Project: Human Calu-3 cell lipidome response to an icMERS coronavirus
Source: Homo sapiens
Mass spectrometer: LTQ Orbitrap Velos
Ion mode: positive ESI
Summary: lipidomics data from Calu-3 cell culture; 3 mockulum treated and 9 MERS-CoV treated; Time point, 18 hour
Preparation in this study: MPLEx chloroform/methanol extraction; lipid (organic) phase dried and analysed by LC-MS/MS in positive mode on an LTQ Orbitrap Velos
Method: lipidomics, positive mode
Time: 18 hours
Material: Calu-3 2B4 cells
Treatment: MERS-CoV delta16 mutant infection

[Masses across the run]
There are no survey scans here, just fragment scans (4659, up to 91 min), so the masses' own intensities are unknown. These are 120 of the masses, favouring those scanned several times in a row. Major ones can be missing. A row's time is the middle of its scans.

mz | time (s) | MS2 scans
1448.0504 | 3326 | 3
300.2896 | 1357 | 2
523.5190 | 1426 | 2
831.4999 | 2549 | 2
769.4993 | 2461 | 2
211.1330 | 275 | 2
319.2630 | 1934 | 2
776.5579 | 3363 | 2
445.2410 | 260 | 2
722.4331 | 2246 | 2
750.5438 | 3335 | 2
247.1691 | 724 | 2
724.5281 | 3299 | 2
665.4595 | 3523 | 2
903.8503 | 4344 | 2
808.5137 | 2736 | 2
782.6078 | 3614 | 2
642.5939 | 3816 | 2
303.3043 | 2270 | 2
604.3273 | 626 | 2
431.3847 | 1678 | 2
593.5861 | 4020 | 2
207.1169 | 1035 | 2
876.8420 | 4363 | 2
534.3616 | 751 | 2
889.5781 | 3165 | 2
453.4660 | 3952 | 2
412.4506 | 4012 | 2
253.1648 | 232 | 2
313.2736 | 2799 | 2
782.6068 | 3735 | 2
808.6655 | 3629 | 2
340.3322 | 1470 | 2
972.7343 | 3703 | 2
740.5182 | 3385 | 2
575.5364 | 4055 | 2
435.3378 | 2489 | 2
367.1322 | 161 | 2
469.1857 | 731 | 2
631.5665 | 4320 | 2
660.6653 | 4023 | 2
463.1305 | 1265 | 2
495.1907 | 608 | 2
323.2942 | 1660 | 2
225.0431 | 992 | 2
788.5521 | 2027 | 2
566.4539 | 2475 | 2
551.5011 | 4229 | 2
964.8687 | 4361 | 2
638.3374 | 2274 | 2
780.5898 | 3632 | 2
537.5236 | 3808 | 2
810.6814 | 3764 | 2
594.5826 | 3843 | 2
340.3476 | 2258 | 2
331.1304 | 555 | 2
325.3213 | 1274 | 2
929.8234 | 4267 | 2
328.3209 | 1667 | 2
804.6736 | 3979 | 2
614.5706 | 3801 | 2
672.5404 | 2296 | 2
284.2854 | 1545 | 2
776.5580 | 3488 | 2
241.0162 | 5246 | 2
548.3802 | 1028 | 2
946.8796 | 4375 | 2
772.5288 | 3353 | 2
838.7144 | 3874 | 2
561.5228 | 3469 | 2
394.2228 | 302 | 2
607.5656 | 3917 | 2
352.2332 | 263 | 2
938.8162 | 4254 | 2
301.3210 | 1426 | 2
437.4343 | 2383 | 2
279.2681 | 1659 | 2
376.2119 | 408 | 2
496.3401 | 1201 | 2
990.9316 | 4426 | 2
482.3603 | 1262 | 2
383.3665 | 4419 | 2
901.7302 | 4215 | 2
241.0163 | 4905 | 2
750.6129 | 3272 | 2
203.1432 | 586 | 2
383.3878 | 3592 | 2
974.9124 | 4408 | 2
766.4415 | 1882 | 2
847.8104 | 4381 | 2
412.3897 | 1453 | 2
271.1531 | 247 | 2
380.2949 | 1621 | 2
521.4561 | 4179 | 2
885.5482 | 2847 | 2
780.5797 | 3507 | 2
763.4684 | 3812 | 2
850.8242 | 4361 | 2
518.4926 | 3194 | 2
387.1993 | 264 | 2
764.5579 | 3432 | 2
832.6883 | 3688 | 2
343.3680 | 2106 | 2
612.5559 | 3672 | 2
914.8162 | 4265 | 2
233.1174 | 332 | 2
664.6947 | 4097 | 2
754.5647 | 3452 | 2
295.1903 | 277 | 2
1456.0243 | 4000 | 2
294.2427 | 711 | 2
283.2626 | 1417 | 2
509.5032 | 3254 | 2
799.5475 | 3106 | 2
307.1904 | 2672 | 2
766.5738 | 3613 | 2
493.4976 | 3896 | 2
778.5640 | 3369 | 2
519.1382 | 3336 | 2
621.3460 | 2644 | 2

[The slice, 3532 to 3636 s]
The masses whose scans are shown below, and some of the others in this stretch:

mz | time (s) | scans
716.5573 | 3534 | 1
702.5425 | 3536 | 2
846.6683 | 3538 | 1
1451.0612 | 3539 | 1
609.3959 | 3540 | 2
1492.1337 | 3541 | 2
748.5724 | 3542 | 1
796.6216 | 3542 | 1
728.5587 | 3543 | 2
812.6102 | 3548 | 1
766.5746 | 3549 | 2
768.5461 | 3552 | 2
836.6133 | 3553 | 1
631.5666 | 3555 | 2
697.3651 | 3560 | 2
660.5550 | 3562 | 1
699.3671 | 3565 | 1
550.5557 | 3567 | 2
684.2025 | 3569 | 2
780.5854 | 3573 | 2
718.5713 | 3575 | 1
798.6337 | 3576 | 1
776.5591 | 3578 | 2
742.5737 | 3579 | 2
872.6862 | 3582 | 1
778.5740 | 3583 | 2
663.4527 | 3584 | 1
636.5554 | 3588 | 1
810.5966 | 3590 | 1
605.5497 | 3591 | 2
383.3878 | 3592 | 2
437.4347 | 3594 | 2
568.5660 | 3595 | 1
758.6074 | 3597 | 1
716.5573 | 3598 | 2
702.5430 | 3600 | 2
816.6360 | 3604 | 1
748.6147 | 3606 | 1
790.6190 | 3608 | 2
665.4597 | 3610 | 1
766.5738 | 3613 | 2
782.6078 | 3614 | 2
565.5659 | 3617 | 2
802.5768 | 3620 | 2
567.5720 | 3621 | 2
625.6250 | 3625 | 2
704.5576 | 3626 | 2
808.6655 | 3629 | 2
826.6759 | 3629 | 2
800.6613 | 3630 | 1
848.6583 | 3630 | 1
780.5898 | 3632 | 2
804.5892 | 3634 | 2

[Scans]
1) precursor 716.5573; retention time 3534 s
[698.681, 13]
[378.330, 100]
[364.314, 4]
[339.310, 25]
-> Likely formula C40H78NO7P ([M+H]+, ion C40H79NO7P+). Class: Glycerophospholipids. A better scan would help confirm this.

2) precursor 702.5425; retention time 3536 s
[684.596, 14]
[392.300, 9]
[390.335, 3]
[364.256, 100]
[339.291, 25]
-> The ion is C39H77NO7P+.

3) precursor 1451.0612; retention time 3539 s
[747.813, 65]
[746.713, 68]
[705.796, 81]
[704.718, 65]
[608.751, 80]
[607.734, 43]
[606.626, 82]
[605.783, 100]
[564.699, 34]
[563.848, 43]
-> Best ion formula, uncertain: C79H154NO17P2+. A better scan would help confirm this. Much of the strong signal is not assigned to this ion.

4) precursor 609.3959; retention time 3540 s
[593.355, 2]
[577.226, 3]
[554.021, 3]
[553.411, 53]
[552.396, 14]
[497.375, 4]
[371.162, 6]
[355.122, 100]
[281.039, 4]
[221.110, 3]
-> Best ion formula, uncertain: C38H56O4P+. What was isolated is the M+2 isotope of that ion.

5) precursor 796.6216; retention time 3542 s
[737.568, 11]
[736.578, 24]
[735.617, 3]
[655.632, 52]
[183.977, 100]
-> Best ion formula, uncertain: C46H87NO7P+. A better scan would help confirm this.
Peak assignments:
  m/z 736.578 C44H81O6P+•

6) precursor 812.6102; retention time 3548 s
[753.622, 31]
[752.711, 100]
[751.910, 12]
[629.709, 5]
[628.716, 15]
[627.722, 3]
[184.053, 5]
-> Best ion formula, uncertain: C44H88NNaO8P+. Much of the strong signal is not assigned to this ion.

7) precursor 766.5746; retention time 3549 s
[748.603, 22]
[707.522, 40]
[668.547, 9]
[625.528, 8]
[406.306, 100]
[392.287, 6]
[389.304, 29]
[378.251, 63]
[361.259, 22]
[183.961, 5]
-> Best ion formula, uncertain: C44H81NO7P+.

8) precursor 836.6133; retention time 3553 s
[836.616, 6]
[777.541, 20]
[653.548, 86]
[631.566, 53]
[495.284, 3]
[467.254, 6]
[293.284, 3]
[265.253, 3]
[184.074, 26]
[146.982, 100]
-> Likely formula C46H88NO8P ([M+Na]+, ion C46H88NNaO8P+). Class: Glycerophospholipids. A better scan would help confirm this.
Peak assignments:
  m/z 146.982 C2H5NaO4P+
  m/z 467.254 C23H41NaO6P+
  m/z 777.541 C43H79NaO8P+
  m/z 836.616 C46H88NNaO8P+ precursor

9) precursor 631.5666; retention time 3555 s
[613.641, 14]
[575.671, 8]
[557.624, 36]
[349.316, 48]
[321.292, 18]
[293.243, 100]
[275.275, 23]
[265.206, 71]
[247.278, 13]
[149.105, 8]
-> Best ion formula, uncertain: C41H75O4+. A better scan would help confirm this.

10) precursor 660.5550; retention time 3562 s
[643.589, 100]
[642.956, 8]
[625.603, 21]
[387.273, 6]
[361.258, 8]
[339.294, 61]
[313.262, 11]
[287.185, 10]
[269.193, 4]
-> Best ion formula, uncertain: C41H74NO5+. A better scan would help confirm this. Much of the strong signal is not assigned to this ion.

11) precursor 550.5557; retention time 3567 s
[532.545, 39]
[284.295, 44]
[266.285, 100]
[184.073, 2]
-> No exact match. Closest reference: Cer 36:0;O2 ([M+H]+ 568.5663), shifted by -18.0106 (-H2O). 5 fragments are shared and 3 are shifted. Ion formula C36H72NO2+. The scaffold is a hypothesis.
Peak assignments:
  m/z 266.285 C18H36N+
  m/z 284.295 C18H38NO+
  m/z 532.545 C36H70NO+

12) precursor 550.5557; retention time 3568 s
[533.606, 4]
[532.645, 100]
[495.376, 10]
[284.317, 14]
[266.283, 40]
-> Best ion formula, uncertain: C36H72NO2+. Much of the strong signal is not assigned to this ion.

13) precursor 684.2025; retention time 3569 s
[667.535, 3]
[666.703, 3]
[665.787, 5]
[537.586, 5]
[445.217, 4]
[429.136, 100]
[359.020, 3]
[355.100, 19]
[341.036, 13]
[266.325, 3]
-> Likely siloxane background ion. A better scan would help confirm this.

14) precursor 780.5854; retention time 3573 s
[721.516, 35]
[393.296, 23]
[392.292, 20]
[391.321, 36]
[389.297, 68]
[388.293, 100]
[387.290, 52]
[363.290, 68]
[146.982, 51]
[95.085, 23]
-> By mass alone: 95.085 C7H11+. No confident formula. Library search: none.

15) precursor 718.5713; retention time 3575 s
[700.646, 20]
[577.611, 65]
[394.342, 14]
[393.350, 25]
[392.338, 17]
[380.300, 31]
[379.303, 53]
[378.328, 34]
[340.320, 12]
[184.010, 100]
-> Best ion formula, uncertain: C40H81NO7P+. A better scan would help confirm this.

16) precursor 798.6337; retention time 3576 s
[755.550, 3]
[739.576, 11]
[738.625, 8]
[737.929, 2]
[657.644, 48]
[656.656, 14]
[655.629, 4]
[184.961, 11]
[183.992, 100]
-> Best ion formula, uncertain: C46H89NO7P+. A better scan would help confirm this.
Peak assignments:
  m/z 183.992 C7H5O4P+•
  m/z 656.656 C41H86NO4+

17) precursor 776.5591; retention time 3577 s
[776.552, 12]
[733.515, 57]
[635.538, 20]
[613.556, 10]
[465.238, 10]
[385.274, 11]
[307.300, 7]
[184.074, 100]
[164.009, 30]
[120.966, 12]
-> Best ion formula, uncertain: C45H79NO7P+. A better scan would help confirm this.
Peak assignments:
  m/z 184.074 C5H15NO4P+
  m/z 307.300 C21H39O+
  m/z 385.274 C25H37O3+
  m/z 613.556 C41H73O3+
  m/z 733.515 C43H74O7P+
  m/z 776.552 C45H79NO7P+ precursor

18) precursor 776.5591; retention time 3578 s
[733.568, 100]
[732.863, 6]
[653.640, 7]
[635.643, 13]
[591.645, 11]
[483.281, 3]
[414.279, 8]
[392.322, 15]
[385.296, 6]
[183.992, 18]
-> Best ion formula, uncertain: C45H79NO7P+. A better scan would help confirm this. Much of the strong signal is not assigned to this ion.

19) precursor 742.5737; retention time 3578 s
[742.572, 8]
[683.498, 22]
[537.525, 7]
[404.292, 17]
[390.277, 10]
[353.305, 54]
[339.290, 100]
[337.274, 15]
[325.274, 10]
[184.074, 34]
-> Best ion formula, uncertain: C42H81NO7P+.
Peak assignments:
  m/z 184.074 C5H15NO4P+
  m/z 325.274 C20H37O3+
  m/z 337.274 C21H37O3+
  m/z 339.290 C21H39O3+
  m/z 353.305 C22H41O3+
  m/z 390.277 C20H41NO4P+
  m/z 404.292 C21H43NO4P+
  m/z 537.525 C35H69O3+
  m/z 742.572 C42H81NO7P+ precursor

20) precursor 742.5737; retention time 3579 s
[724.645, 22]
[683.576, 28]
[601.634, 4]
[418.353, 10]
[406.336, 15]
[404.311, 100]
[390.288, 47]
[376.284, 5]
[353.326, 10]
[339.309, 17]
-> Best ion formula, uncertain: C42H81NO7P+. A better scan would help confirm this.

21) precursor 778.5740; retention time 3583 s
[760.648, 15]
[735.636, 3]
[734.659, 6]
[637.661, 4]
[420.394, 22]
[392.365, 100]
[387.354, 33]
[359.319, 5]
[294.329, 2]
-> A weak lead: PE 40:4, C45H82NO8P, [M+H-H2O]+. A better scan would help confirm this.

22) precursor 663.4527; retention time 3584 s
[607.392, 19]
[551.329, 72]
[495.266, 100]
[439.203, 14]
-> [M+H]+ of C42H63O4P; probably Tris(2,4-di-tert-butylphenyl)phosphate, CC(C)(C)c1ccc(OP(=O)(Oc2ccc(C(C)(C)C)cc2C(C)(C)C)Oc2ccc(C(C)(C)C)cc2C(C)(C)C)c(C(C)(C)C)c1 or a near isomer. Class: Organic phosphoric acids and derivatives.
Possible structures for C42H63O4P [M+H]+ (probability):
  Tris(2,4-di-tert-butylphenyl)phosphate, CC(C)(C)c1ccc(OP(=O)(Oc2ccc(C(C)(C)C)cc2C(C)(C)C)Oc2ccc(C(C)(C)C)cc2C(C)(C)C)c(C(C)(C)C)c1: 0.40
  tris(3,5-ditert-butylphenyl) phosphate, CC(C)(C)c1cc(OP(=O)(Oc2cc(C(C)(C)C)cc(C(C)(C)C)c2)Oc2cc(C(C)(C)C)cc(C(C)(C)C)c2)cc(C(C)(C)C)c1: 0.04
  not listed: 0.56
Peak assignments:
  m/z 439.203 C26H32O4P+
  m/z 495.266 C30H40O4P+
  m/z 551.329 C34H48O4P+
  m/z 607.392 C38H56O4P+

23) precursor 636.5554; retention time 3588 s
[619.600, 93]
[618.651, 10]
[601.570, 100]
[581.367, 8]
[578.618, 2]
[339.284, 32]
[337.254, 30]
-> Best ion formula, uncertain: C39H74NO5+. A better scan would help confirm this. Much of the strong signal is not assigned to this ion.

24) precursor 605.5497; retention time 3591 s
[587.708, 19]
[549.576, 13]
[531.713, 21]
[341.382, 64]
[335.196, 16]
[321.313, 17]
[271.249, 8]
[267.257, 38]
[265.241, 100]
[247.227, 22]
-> Best ion formula, uncertain: C39H73O4+. A better scan would help confirm this.

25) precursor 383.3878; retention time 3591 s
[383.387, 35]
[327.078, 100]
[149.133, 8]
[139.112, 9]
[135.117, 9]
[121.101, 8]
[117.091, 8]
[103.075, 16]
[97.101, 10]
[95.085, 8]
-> Likely formula C25H50O2 ([M+H]+, ion C25H51O2+).

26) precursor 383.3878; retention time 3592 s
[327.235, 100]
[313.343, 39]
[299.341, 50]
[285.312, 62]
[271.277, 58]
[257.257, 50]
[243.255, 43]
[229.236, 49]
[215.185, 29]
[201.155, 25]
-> Best ion formula, uncertain: C25H51O2+. A better scan would help confirm this. Much of the strong signal is not assigned to this ion.

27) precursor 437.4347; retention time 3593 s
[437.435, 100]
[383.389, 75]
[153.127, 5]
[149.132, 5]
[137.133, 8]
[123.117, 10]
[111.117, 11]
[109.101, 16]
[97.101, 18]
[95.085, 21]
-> Ranked ion formulas (unconfirmed): C29H57O2+, score 0.90. Under C29H57O2+: fragments: 383.389 C25H51O2+, 153.127 C10H17O+, 149.132 C11H17+, 137.133 C10H17+, 123.117 C9H15+, 111.117 C8H15+, 109.101 C8H13+, 97.101 C7H13+, 95.085 C7H11+. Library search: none.

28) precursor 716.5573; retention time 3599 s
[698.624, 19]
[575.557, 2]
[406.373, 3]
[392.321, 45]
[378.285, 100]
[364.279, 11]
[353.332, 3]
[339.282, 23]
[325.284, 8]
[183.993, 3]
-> Best ion formula, uncertain: C40H79NO7P+.

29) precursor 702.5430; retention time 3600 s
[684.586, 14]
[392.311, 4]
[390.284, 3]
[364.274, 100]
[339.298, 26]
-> Best ion formula, uncertain: C39H77NO7P+. Class: Glycerophospholipids.

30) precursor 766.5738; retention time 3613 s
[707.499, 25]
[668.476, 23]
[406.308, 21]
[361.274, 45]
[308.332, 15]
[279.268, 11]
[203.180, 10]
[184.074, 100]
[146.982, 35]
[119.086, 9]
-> Best ion formula, uncertain: C44H81NO7P+.
Peak assignments:
  m/z 119.086 C9H11+
  m/z 184.074 C5H15NO4P+
  m/z 203.180 C15H23+
  m/z 279.268 C19H35O+
  m/z 308.332 C21H42N+
  m/z 361.274 C23H37O3+
  m/z 406.308 C21H45NO4P+
  m/z 668.476 C38H69O7P+•
  m/z 707.499 C41H72O7P+

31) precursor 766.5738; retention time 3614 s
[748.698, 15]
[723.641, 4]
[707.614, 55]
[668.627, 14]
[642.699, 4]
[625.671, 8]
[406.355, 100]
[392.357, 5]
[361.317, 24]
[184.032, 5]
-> Best ion formula, uncertain: C44H81NO7P+.

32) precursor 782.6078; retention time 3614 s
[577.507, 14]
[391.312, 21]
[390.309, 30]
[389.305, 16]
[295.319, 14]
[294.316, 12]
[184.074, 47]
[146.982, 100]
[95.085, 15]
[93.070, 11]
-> Best ion formula, uncertain: C45H85NO7P+. A better scan would help confirm this.
Peak assignments:
  m/z 93.070 C7H9+
  m/z 95.085 C7H11+
  m/z 184.074 C5H15NO4P+
  m/z 294.316 C20H40N+
  m/z 389.305 C25H41O3+
  m/z 577.507 C36H67NO4+•

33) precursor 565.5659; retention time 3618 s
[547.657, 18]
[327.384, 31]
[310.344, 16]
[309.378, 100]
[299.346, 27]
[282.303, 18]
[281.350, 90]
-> The ion is C36H73N2O2+. A better scan would help confirm this. Much of the strong signal is not assigned to this ion.

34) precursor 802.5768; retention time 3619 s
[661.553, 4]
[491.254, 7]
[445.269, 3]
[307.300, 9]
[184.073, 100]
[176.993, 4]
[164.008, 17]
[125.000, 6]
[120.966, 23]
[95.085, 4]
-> The ion is best explained as C47H81NO7P+.
Peak assignments:
  m/z 125.000 C2H6O4P+
  m/z 184.073 C5H15NO4P+
  m/z 307.300 C21H39O+
  m/z 491.254 C27H40O6P+

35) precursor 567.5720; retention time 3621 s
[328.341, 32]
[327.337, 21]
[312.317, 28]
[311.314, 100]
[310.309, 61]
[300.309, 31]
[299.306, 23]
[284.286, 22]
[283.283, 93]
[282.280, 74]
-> Best ion formula, uncertain: C36H73N2O2+. What was isolated is the M+2 isotope of that ion.

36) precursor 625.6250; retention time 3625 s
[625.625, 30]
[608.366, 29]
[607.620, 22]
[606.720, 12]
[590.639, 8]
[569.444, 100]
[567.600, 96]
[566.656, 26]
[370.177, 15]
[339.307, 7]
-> Likely inorganic or metal-containing ion. A better scan would help confirm this.

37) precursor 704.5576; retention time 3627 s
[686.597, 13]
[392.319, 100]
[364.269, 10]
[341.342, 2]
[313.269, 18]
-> The ion is C39H79NO7P+. A better scan would help confirm this. Much of the strong signal is not assigned to this ion.

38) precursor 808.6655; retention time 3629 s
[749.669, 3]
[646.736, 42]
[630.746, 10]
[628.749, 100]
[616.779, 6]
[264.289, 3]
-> The ion is C48H90NO8+. A better scan would help confirm this. Much of the strong signal is not assigned to this ion.

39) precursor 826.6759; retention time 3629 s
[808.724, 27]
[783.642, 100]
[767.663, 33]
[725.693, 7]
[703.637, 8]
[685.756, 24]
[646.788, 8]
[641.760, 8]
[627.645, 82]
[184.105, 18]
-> Best ion formula, uncertain: C48H92NO9+. A better scan would help confirm this.

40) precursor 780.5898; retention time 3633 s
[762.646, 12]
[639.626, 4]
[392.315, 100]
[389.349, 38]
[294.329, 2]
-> Best ion formula, uncertain: C45H83NO7P+.
Peak assignments:
  m/z 392.315 C24H42NO3+

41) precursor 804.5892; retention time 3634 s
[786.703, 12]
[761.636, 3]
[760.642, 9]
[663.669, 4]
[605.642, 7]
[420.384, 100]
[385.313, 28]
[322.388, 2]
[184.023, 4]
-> The ion is C47H83NO7P+. Class: Glycerophospholipids. A better scan would help confirm this.
Peak assignments:
  m/z 420.384 C27H50NO2+

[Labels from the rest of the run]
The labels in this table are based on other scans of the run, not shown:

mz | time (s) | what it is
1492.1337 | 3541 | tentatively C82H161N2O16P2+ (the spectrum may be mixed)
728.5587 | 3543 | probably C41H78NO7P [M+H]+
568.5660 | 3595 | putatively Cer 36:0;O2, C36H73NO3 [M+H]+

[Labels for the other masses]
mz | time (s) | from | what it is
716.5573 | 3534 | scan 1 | probably C40H78NO7P [M+H]+
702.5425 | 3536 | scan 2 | probably C39H77NO7P+
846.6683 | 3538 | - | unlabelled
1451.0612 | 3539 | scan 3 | tentatively C79H154NO17P2+ (the spectrum may be mixed)
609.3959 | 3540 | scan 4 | perhaps an isotope peak of C38H56O4P+
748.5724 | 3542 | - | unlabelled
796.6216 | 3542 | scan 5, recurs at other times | tentatively C46H87NO7P+ (perhaps background, or a peak's tail)
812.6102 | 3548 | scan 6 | tentatively C44H88NNaO8P+ (the spectrum may be mixed)
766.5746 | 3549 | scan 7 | tentatively C44H81NO7P+
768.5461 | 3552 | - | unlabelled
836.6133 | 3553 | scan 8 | probably C46H88NO8P [M+Na]+
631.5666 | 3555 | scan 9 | tentatively C41H75O4+
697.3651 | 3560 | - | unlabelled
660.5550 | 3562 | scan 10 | tentatively C41H74NO5+ (the spectrum may be mixed)
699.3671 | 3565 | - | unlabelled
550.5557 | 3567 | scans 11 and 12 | C36H72NO2+
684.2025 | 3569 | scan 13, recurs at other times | probably a siloxane background ion (perhaps background, or a peak's tail)
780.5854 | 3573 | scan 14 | unlabelled
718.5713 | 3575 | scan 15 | tentatively C40H81NO7P+
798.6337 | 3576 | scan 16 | tentatively C46H89NO7P+
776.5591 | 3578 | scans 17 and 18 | tentatively C45H79NO7P+
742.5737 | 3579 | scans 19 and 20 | tentatively C42H81NO7P+
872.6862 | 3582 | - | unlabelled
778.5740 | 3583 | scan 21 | tentatively PE 40:4, C45H82NO8P [M+H-H2O]+
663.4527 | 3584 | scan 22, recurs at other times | likely Tris(2,4-di-tert-butylphenyl)phosphate or an isomer, C42H63O4P [M+H]+, usually a lab contaminant (perhaps background, or a peak's tail)
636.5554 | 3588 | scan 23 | tentatively C39H74NO5+ (the spectrum may be mixed)
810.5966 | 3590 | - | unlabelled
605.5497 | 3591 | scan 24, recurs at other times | tentatively C39H73O4+ (perhaps background, or a peak's tail)
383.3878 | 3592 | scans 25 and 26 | probably C25H50O2 [M+H]+
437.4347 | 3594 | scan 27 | unlabelled
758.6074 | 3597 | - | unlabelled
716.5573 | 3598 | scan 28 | tentatively C40H79NO7P+
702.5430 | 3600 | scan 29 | tentatively C39H77NO7P+
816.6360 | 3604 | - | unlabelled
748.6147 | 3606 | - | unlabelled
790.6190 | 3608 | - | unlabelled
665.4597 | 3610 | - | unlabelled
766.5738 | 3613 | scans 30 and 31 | tentatively C44H81NO7P+
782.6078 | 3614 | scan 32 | tentatively C45H85NO7P+
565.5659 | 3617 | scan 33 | probably C36H73N2O2+ (the spectrum may be mixed)
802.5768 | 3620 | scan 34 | C47H81NO7P+
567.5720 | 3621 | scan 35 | perhaps an isotope peak of C36H73N2O2+
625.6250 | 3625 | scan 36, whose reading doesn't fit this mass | unlabelled
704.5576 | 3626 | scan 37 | probably C39H79NO7P+ (the spectrum may be mixed)
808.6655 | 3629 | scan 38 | probably C48H90NO8+ (the spectrum may be mixed)
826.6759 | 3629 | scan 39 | tentatively C48H92NO9+
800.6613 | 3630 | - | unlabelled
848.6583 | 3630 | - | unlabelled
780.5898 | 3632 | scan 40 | tentatively C45H83NO7P+
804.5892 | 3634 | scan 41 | probably C47H83NO7P+